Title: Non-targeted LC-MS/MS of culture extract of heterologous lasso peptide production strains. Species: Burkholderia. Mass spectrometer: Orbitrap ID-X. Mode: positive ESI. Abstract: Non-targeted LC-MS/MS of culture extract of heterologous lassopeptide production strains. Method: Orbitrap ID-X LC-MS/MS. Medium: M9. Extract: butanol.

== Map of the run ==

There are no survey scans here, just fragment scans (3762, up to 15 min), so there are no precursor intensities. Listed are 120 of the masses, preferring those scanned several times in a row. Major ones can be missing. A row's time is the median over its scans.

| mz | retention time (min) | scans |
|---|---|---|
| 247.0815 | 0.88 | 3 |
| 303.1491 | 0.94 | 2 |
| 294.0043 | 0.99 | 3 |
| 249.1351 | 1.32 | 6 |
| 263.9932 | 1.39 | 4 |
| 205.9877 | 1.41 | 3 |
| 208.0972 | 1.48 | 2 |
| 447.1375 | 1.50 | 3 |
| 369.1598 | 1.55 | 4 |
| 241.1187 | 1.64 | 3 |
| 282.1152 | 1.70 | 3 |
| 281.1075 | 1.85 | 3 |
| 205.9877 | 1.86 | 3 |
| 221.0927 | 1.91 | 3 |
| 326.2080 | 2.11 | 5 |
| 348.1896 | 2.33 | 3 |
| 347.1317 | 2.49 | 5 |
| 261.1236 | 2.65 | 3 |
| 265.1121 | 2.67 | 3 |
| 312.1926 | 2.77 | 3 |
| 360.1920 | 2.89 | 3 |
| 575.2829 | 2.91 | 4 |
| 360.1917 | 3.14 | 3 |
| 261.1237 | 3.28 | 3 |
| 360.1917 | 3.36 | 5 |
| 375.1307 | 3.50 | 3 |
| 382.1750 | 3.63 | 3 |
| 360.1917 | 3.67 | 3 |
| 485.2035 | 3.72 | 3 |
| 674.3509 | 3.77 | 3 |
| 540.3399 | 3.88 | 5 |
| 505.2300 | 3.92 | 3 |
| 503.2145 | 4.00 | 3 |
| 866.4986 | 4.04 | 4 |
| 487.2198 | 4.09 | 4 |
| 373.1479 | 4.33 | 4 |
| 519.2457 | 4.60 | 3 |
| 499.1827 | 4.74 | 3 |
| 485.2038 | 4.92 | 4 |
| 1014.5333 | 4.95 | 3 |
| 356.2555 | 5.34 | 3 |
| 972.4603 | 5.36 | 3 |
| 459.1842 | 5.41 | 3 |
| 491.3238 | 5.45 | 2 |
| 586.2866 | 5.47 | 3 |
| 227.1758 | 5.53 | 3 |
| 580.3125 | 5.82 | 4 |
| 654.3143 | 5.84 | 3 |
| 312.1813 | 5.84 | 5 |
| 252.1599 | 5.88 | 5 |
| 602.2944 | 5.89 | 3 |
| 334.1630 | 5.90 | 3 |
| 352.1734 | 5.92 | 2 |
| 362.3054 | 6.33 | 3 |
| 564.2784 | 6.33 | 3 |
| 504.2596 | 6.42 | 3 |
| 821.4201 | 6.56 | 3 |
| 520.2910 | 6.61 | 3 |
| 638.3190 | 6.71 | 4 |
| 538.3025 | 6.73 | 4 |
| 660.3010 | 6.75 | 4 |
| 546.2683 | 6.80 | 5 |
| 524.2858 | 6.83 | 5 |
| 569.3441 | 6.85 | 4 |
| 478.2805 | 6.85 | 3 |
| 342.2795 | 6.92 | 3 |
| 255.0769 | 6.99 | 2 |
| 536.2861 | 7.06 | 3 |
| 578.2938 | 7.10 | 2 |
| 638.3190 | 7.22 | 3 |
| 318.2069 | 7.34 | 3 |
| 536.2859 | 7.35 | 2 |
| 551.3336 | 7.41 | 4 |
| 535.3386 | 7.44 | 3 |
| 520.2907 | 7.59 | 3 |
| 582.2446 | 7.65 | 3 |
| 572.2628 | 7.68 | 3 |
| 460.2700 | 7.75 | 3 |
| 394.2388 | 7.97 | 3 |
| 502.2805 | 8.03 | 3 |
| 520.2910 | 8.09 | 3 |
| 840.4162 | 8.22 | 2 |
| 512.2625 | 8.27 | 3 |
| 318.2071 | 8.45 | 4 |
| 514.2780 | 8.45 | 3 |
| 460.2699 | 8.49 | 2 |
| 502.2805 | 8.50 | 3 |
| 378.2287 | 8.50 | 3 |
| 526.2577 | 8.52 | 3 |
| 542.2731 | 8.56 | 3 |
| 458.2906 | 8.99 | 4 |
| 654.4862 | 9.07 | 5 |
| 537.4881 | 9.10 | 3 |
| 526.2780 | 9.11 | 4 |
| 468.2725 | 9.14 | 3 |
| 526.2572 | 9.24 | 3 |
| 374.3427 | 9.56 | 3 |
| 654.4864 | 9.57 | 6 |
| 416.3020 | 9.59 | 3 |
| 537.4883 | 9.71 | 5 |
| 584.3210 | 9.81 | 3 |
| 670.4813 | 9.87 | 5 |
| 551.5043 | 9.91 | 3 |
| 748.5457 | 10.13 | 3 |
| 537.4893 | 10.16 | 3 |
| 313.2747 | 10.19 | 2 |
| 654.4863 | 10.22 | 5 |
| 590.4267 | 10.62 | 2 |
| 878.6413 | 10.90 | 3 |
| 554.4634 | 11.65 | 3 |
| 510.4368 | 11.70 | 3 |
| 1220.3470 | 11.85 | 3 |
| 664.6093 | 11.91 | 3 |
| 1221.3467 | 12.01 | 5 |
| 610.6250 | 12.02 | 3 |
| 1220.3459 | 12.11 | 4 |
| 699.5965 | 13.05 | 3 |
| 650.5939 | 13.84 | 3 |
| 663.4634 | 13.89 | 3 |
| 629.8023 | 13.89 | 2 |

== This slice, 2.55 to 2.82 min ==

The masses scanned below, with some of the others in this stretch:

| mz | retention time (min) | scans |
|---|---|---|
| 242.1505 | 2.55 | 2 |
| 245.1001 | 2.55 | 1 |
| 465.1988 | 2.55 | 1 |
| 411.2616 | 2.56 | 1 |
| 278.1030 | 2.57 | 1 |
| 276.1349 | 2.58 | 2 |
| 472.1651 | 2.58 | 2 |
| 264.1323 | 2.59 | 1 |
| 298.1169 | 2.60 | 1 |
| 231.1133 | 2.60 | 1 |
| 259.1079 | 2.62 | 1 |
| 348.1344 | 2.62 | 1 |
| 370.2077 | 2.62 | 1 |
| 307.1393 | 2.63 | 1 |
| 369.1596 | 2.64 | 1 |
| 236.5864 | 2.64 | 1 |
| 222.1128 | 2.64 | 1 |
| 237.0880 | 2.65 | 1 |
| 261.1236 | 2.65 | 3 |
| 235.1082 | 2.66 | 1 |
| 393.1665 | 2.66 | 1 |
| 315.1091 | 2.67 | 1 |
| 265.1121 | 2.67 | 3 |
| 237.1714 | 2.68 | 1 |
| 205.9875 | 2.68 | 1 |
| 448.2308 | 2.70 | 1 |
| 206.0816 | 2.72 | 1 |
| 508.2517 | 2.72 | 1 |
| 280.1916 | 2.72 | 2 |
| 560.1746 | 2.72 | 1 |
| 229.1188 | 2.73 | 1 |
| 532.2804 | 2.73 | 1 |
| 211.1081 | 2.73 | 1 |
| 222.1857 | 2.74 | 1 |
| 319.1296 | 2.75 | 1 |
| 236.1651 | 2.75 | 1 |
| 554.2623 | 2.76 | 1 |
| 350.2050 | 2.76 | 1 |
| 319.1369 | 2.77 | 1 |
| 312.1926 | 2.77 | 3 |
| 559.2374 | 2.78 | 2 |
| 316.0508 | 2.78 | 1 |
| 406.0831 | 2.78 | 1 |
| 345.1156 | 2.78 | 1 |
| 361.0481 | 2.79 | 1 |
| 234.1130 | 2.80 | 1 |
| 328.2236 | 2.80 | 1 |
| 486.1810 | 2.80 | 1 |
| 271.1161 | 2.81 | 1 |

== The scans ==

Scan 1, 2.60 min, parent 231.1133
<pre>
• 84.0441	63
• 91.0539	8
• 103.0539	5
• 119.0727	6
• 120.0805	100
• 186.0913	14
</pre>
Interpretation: Ion formula C13H15N2O2+; adduct and structure open.
Assigned peaks:
186.0913 = C12H12NO+ (loss of CH3NO)
120.0805 = C8H10N+
103.0539 = C8H7+
91.0539 = C7H7+
84.0441 = C4H6NO+

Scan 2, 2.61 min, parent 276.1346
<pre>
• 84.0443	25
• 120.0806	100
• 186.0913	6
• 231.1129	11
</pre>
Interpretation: [M+H]+ of C14H17N3O3; a weak lead is Cyclo(S-Phe-S-Gln), NC(=O)CCC1NC(=O)C(Cc2ccccc2)NC1=O or something close to it. Likely class: Carboxylic acids and derivatives.
Assigned peaks:
231.1129 = C13H15N2O2+ (loss of CH3NO)
186.0913 = C12H12NO+ (loss of C2H6N2O2)
120.0806 = C8H10N+
84.0443 = C4H6NO+

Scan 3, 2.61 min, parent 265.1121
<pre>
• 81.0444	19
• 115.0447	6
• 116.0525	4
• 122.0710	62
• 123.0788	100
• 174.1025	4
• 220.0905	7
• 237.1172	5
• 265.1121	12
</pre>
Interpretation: Ion formula C12H17N4OS+; adduct and structure open. Likely class: Diazines.
Assigned peaks:
265.1121 = C12H17N4OS+ precursor
237.1172 = C11H17N4S+ (loss of CO)
220.0905 = C11H14N3S+ (loss of CH3NO)
174.1025 = C10H12N3+ (loss of C2H5NOS)
123.0788 = C6H9N3+•
122.0710 = C6H8N3+
116.0525 = C5H10NS+
81.0444 = C4H5N2+

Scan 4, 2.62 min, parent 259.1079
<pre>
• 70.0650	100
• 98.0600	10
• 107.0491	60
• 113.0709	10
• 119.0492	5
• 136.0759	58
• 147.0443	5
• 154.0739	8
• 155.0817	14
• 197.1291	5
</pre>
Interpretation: Comes out with scan 2, and the two masses fit one molecule, C14H17N3O3, as [M+H]+ there and [M+H-NH3]+ here. So this ion is probably C14H15N2O3+.
Assigned peaks:
155.0817 = C7H11N2O2+
147.0443 = C9H7O2+
136.0759 = C8H10NO+
119.0492 = C8H7O+
113.0709 = C5H9N2O+
107.0491 = C7H7O+
98.0600 = C5H8NO+
70.0650 = C4H8N+
Chance of each structure:
O=C1NC(Cc2ccc(O)cc2)C(=O)N2CCC=C12 as [M+H]+ (11%)
O=C1C(Cc2ccc(O)cc2)NC(=O)C2(O)CCCN12 as [M+H-H2O]+ (in silico) (4%)
not listed (85%)

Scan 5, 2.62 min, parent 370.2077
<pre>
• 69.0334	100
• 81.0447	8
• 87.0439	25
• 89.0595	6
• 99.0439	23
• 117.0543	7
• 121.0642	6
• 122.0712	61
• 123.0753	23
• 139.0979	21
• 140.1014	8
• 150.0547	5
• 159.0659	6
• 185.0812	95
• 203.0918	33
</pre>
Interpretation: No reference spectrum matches. Formula: undetermined. By mass alone: 139.0979 C6H11N4+, 122.0712 C6H8N3+, 117.0543 C5H9O3+, 99.0439 C5H7O2+, 89.0595 C4H9O2+, 87.0439 C4H7O2+, 81.0447 C4H5N2+, 69.0334 C4H5O+.

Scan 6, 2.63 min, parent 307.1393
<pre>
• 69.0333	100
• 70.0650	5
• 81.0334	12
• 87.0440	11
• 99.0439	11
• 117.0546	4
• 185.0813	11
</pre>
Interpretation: Ion C13H23O8+, likely [M+H]+ of C13H22O8; structure open.
Assigned peaks:
185.0813 = C9H13O4+
117.0546 = C5H9O3+
99.0439 = C5H7O2+
87.0440 = C4H7O2+
81.0334 = C5H5O+
69.0333 = C4H5O+

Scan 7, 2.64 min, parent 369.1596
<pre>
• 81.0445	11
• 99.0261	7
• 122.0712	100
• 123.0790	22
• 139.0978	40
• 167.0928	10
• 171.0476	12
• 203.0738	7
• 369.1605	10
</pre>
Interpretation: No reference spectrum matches. Candidate ion formulas, none certain: C16H25N4O4S+, score 0.39. By mass alone: 167.0928 C7H11N4O+, 139.0978 C6H11N4+, 122.0712 C6H8N3+, 81.0445 C4H5N2+.

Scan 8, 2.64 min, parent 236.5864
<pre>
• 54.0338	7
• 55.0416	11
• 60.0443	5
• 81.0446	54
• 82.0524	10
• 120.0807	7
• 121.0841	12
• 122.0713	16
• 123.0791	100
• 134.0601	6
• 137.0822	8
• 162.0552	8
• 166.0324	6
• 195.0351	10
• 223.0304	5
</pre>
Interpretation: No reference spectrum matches. Formula: undetermined.

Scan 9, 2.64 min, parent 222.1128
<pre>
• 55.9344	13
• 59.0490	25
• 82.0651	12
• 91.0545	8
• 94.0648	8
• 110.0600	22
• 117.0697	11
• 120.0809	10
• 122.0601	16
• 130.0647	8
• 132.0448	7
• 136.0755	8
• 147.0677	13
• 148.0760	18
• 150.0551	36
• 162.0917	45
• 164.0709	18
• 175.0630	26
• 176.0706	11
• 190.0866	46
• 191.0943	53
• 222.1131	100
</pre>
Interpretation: Ion formula C12H16NO3+; adduct and structure open.
Assigned peaks:
222.1131 = C12H16NO3+ precursor
191.0943 = C11H13NO2+•
190.0866 = C11H12NO2+ (loss of CH4O)
176.0706 = C10H10NO2+ (loss of C2H6O)
175.0630 = C10H9NO2+•
164.0709 = C9H10NO2+ (loss of C3H6O)
162.0917 = C10H12NO+ (loss of C2H4O2)
150.0551 = C8H8NO2+ (loss of C4H8O)
148.0760 = C9H10NO+ (loss of C3H6O2)
147.0677 = C9H9NO+•
136.0755 = C8H10NO+ (loss of C4H6O2)
132.0448 = C8H6NO+ (loss of C4H10O2)
130.0647 = C9H8N+ (loss of C3H8O3)
122.0601 = C7H8NO+
120.0809 = C8H10N+
117.0697 = C9H9+
110.0600 = C6H8NO+
94.0648 = C6H8N+
91.0545 = C7H7+
82.0651 = C5H8N+
59.0490 = C3H7O+

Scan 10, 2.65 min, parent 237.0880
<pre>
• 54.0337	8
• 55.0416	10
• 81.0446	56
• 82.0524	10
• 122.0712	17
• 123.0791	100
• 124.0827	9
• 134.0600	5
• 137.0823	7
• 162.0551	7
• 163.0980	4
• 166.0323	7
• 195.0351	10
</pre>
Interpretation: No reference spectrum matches. Formula: undetermined. By mass alone: 81.0446 C4H5N2+, 54.0337 C3H4N+.

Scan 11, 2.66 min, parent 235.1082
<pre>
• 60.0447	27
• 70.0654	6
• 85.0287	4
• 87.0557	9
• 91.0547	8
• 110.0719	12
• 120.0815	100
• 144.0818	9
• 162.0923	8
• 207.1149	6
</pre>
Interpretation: Ion C12H15N2O3+, likely [M+H]+ of C12H14N2O3; structure open. Likely class: Carboxylic acids and derivatives.
Assigned peaks:
162.0923 = C10H12NO+ (loss of C2H3NO2)
144.0818 = C10H10N+ (loss of C2H5NO3)
120.0815 = C8H10N+
91.0547 = C7H7+
87.0557 = C3H7N2O+
85.0287 = C4H5O2+
70.0654 = C4H8N+
60.0447 = C2H6NO+
Chance of each structure:
CYCLO(-PHE-SER), O=C1NC(Cc2ccccc2)C(=O)NC1CO as [M+H]+ (26%)
Ser-phe, NC(CO)C(=O)NC(Cc1ccccc1)C(=O)O as [M+H-H2O]+ (6%)
not listed (68%)

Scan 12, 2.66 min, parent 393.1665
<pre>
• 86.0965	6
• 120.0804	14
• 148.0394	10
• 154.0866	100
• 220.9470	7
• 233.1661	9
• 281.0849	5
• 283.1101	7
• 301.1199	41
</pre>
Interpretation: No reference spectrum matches. Formula: undetermined. By mass alone: 154.0866 C8H12NO2+, 120.0804 C8H10N+, 86.0965 C5H12N+.

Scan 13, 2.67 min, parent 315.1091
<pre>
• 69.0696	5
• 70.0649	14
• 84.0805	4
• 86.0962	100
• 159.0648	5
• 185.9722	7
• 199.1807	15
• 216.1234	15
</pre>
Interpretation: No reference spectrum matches. Candidate ion formulas, none certain: C15H15N4O4+, score 0.36. By mass alone: 86.0962 C5H12N+, 70.0649 C4H8N+.

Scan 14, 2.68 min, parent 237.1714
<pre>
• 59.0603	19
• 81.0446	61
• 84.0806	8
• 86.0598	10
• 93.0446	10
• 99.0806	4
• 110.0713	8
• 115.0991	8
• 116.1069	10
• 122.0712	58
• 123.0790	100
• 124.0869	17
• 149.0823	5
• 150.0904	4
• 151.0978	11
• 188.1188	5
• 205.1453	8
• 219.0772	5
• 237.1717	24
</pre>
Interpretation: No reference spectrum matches. Candidate ion formulas, none certain: C12H21N4O+, score 0.70. If C12H21N4O+: peaks explained: 205.1453 C11H17N4+, 188.1188 C11H14N3+, 151.0978 C7H11N4+, 149.0823 C7H9N4+, 124.0869 C6H10N3+, 122.0712 C6H8N3+, 116.1069 C6H14NO+, 110.0713 C5H8N3+, 99.0806 C6H11O+, 93.0446 C5H5N2+, 86.0598 C4H8NO+, 84.0806 C5H10N+, 81.0446 C4H5N2+, 59.0603 C2H7N2+.

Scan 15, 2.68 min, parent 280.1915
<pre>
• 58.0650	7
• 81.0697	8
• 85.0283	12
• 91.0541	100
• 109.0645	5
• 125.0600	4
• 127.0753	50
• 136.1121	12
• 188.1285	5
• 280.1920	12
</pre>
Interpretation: Best ion formula, uncertain: C16H26NO3+.
Assigned peaks:
280.1920 = C16H26NO3+ precursor
188.1285 = C9H18NO3+ (loss of C7H8)
136.1121 = C9H14N+
127.0753 = C7H11O2+
125.0600 = C7H9O2+
109.0645 = C7H9O+
91.0541 = C7H7+
85.0283 = C4H5O2+
81.0697 = C6H9+
58.0650 = C3H8N+

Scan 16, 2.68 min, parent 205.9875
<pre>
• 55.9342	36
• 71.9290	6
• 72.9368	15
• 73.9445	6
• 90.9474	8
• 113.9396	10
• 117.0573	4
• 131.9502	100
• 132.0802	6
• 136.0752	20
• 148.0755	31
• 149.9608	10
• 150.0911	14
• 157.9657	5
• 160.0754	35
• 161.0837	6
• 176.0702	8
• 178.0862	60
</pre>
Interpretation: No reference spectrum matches. Formula: undetermined.

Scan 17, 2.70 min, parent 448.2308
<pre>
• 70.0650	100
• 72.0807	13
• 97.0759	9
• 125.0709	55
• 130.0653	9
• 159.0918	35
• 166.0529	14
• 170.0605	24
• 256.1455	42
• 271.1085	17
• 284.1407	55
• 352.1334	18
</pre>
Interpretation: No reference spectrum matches. Formula: undetermined. By mass alone: 159.0918 C10H11N2+, 130.0653 C9H8N+, 125.0709 C6H9N2O+, 97.0759 C5H9N2+, 72.0807 C4H10N+, 70.0650 C4H8N+.

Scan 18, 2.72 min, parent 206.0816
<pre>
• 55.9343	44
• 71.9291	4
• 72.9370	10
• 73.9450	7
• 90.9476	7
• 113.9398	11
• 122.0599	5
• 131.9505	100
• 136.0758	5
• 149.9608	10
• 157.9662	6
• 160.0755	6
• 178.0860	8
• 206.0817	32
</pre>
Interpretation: Best ion formula, uncertain: C11H12NO3+. A better scan would help confirm this. Some main peaks are unassigned, so the spectrum may be mixed.

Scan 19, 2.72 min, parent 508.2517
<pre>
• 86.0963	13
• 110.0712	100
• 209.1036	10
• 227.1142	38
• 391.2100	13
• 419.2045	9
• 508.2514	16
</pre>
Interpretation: Ion C22H34N7O7+, likely [M+H]+ of C22H33N7O7; structure open. Likely class: Polypeptides.
Assigned peaks:
508.2514 = C22H34N7O7+ precursor
419.2045 = C19H27N6O5+ (loss of C3H7NO2)
227.1142 = C9H15N4O3+
209.1036 = C9H13N4O2+
110.0712 = C5H8N3+
86.0963 = C5H12N+
Chance of each structure for C22H33N7O7 [M+H]+:
CCC(C)C(NC(=O)CNC(=O)C1CCC(=O)N1)C(=O)NC(Cc1cnc[nH]1)C(=O)NC(C)C(=O)O (in silico) (21%)
not listed (79%)

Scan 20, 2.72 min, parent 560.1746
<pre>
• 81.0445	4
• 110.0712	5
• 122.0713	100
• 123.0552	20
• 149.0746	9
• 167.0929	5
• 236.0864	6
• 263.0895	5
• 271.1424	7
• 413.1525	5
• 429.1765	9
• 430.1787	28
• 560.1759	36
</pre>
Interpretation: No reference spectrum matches. Formula: undetermined. By mass alone: 123.0552 C6H7N2O+, 122.0713 C6H8N3+.

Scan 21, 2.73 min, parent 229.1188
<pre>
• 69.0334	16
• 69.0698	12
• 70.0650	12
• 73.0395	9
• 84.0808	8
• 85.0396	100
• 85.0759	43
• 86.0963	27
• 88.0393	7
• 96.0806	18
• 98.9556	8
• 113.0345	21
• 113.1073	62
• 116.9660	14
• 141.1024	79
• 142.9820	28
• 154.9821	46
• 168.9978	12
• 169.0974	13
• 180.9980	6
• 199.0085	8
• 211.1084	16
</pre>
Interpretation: Ion C10H17N2O4+, likely [M+H]+ of C10H16N2O4; structure open. Likely class: Carboxylic acids and derivatives.
Assigned peaks:
211.1084 = C10H15N2O3+ (loss of H2O)
169.0974 = C8H13N2O2+ (loss of C2H4O2)
141.1024 = C7H13N2O+ (loss of C3H4O3)
113.1073 = C6H13N2+
113.0345 = C4H5N2O2+
96.0806 = C6H10N+
88.0393 = C3H6NO2+
86.0963 = C5H12N+
85.0759 = C4H9N2+
85.0396 = C3H5N2O+
84.0808 = C5H10N+
73.0395 = C2H5N2O+
70.0650 = C4H8N+
69.0698 = C5H9+
69.0334 = C4H5O+
Chance of each structure for C10H16N2O4 [M+H]+:
2-(5-butan-2-yl-3,6-dioxopiperazin-2-yl)acetic acid, CCC(C)C1NC(=O)C(CC(=O)O)NC1=O (in silico) (10%)
CC(C)CC1NC(=O)C(CC(=O)O)NC1=O (9%)
not listed (81%)

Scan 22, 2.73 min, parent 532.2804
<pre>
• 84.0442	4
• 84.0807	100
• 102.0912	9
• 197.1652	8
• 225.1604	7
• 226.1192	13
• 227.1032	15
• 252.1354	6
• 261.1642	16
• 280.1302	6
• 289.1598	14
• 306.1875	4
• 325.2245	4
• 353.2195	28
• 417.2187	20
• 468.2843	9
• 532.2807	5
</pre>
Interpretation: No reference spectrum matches. Formula: undetermined. By mass alone: 102.0912 C5H12NO+, 84.0807 C5H10N+.

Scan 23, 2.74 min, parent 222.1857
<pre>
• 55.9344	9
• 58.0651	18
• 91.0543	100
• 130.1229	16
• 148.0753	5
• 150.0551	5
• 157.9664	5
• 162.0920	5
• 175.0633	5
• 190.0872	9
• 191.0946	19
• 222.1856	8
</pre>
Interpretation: Ion C14H24NO+, likely [M]+ of C14H24NO; structure open. Likely class: Benzene and substituted derivatives. A better scan would help confirm this.
Assigned peaks:
222.1856 = C14H24NO+ precursor
130.1229 = C7H16NO+ (loss of C7H8)
91.0543 = C7H7+
58.0651 = C3H8N+
Chance of each structure for C14H24NO [M]+:
C[N+](C)(CCCCCO)Cc1ccccc1 (in silico) (17%)
not listed (83%)

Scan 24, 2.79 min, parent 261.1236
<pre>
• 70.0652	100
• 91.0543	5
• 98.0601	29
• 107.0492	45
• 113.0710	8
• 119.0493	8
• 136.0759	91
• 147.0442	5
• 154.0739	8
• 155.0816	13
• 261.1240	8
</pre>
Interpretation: Putatively cyclo(tyrosyl-prolyl) (C14H16N2O3, [M+H]+): O=C1C(Cc2ccc(O)cc2)N=C(O)C2CCCN12. Compound class: Carboxylic acids and derivatives.
Assigned peaks:
261.1240 = C14H17N2O3+ precursor
155.0816 = C7H11N2O2+
147.0442 = C9H7O2+
136.0759 = C8H10NO+ tyrosine immonium
119.0493 = C8H7O+
113.0710 = C5H9N2O+
107.0492 = C7H7O+ hydroxybenzyl
98.0601 = C5H8NO+
70.0652 = C4H8N+ pyrrolinium (proline/pyrrolidine immonium)

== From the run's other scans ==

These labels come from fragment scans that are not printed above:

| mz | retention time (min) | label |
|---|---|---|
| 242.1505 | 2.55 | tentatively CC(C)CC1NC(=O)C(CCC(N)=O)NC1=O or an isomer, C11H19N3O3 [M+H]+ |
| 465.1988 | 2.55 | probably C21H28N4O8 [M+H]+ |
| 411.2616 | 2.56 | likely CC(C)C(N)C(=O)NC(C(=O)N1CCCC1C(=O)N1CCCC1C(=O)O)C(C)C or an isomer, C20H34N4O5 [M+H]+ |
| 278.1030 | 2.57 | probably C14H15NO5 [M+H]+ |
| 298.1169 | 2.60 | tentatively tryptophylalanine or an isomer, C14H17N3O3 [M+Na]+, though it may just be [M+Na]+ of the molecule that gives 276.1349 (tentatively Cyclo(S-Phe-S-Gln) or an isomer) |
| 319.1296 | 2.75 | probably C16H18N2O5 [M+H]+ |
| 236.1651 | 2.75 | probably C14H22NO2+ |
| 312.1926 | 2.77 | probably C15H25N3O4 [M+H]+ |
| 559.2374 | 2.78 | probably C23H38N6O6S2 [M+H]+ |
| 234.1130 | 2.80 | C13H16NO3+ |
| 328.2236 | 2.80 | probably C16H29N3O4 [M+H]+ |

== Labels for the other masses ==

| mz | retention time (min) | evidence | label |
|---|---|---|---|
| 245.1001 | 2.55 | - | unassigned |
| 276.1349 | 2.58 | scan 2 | tentatively Cyclo(S-Phe-S-Gln) or an isomer, C14H17N3O3 [M+H]+ |
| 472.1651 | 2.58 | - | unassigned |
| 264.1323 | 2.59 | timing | probably [M+Na]+ of the molecule that gives 242.1505 (tentatively CC(C)CC1NC(=O)C(CCC(N)=O)NC1=O or an isomer) |
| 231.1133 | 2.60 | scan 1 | C13H15N2O2+ |
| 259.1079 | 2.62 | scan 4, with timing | probably [M+H-NH3]+ of the molecule that gives 276.1349 (tentatively Cyclo(S-Phe-S-Gln) or an isomer) |
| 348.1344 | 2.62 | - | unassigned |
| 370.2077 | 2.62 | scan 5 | unassigned |
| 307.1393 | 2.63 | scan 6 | probably C13H22O8 [M+H]+ |
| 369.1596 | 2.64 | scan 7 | unassigned |
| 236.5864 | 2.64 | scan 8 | unassigned |
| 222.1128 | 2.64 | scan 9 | C12H16NO3+ |
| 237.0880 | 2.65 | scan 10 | unassigned |
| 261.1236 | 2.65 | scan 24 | putatively cyclo(tyrosyl-prolyl), C14H16N2O3 [M+H]+ |
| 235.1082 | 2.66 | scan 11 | probably C12H14N2O3 [M+H]+ |
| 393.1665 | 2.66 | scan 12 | unassigned |
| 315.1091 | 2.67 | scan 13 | unassigned |
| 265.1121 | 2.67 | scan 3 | C12H17N4OS+ |
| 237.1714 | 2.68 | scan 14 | unassigned |
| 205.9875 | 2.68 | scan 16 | unassigned |
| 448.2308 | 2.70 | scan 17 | unassigned |
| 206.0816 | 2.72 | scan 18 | tentatively C11H12NO3+ (the spectrum may be mixed) |
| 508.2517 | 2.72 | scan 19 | probably C22H33N7O7 [M+H]+ |
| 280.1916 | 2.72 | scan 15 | tentatively C16H26NO3+ |
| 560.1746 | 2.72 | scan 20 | unassigned |
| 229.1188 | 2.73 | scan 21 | probably C10H16N2O4 [M+H]+ |
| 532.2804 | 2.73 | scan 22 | unassigned |
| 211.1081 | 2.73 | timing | probably [M+H-H2O]+ of the molecule that gives 229.1188 (C10H16N2O4) |
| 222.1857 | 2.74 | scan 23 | probably C14H24NO [M]+ |
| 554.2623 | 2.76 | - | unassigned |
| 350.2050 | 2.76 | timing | probably [M+Na]+ of the molecule that gives 328.2236 (C16H29N3O4) |
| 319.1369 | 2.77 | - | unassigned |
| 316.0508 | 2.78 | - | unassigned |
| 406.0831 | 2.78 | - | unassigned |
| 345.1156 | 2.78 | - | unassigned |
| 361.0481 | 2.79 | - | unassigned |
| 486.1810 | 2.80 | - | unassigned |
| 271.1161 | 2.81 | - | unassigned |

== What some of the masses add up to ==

- At 2.55 min, 2 masses probably come from one molecule, tentatively CC(C)CC1NC(=O)C(CCC(N)=O)NC1=O or an isomer (C11H19N3O3): 242.1505 [M+H]+ and 264.1323 [M+Na]+.
- At 2.58 min, 2 masses probably come from one molecule, tentatively Cyclo(S-Phe-S-Gln) or an isomer (C14H17N3O3): 276.1349 [M+H]+ and 259.1079 [M+H-NH3]+.
- At 2.73 min, 2 masses probably come from one molecule, C10H16N2O4: 229.1188 [M+H]+ and 211.1081 [M+H-H2O]+.
- At 2.80 min, 2 masses probably come from one molecule, C16H29N3O4: 328.2236 [M+H]+ and 350.2050 [M+Na]+.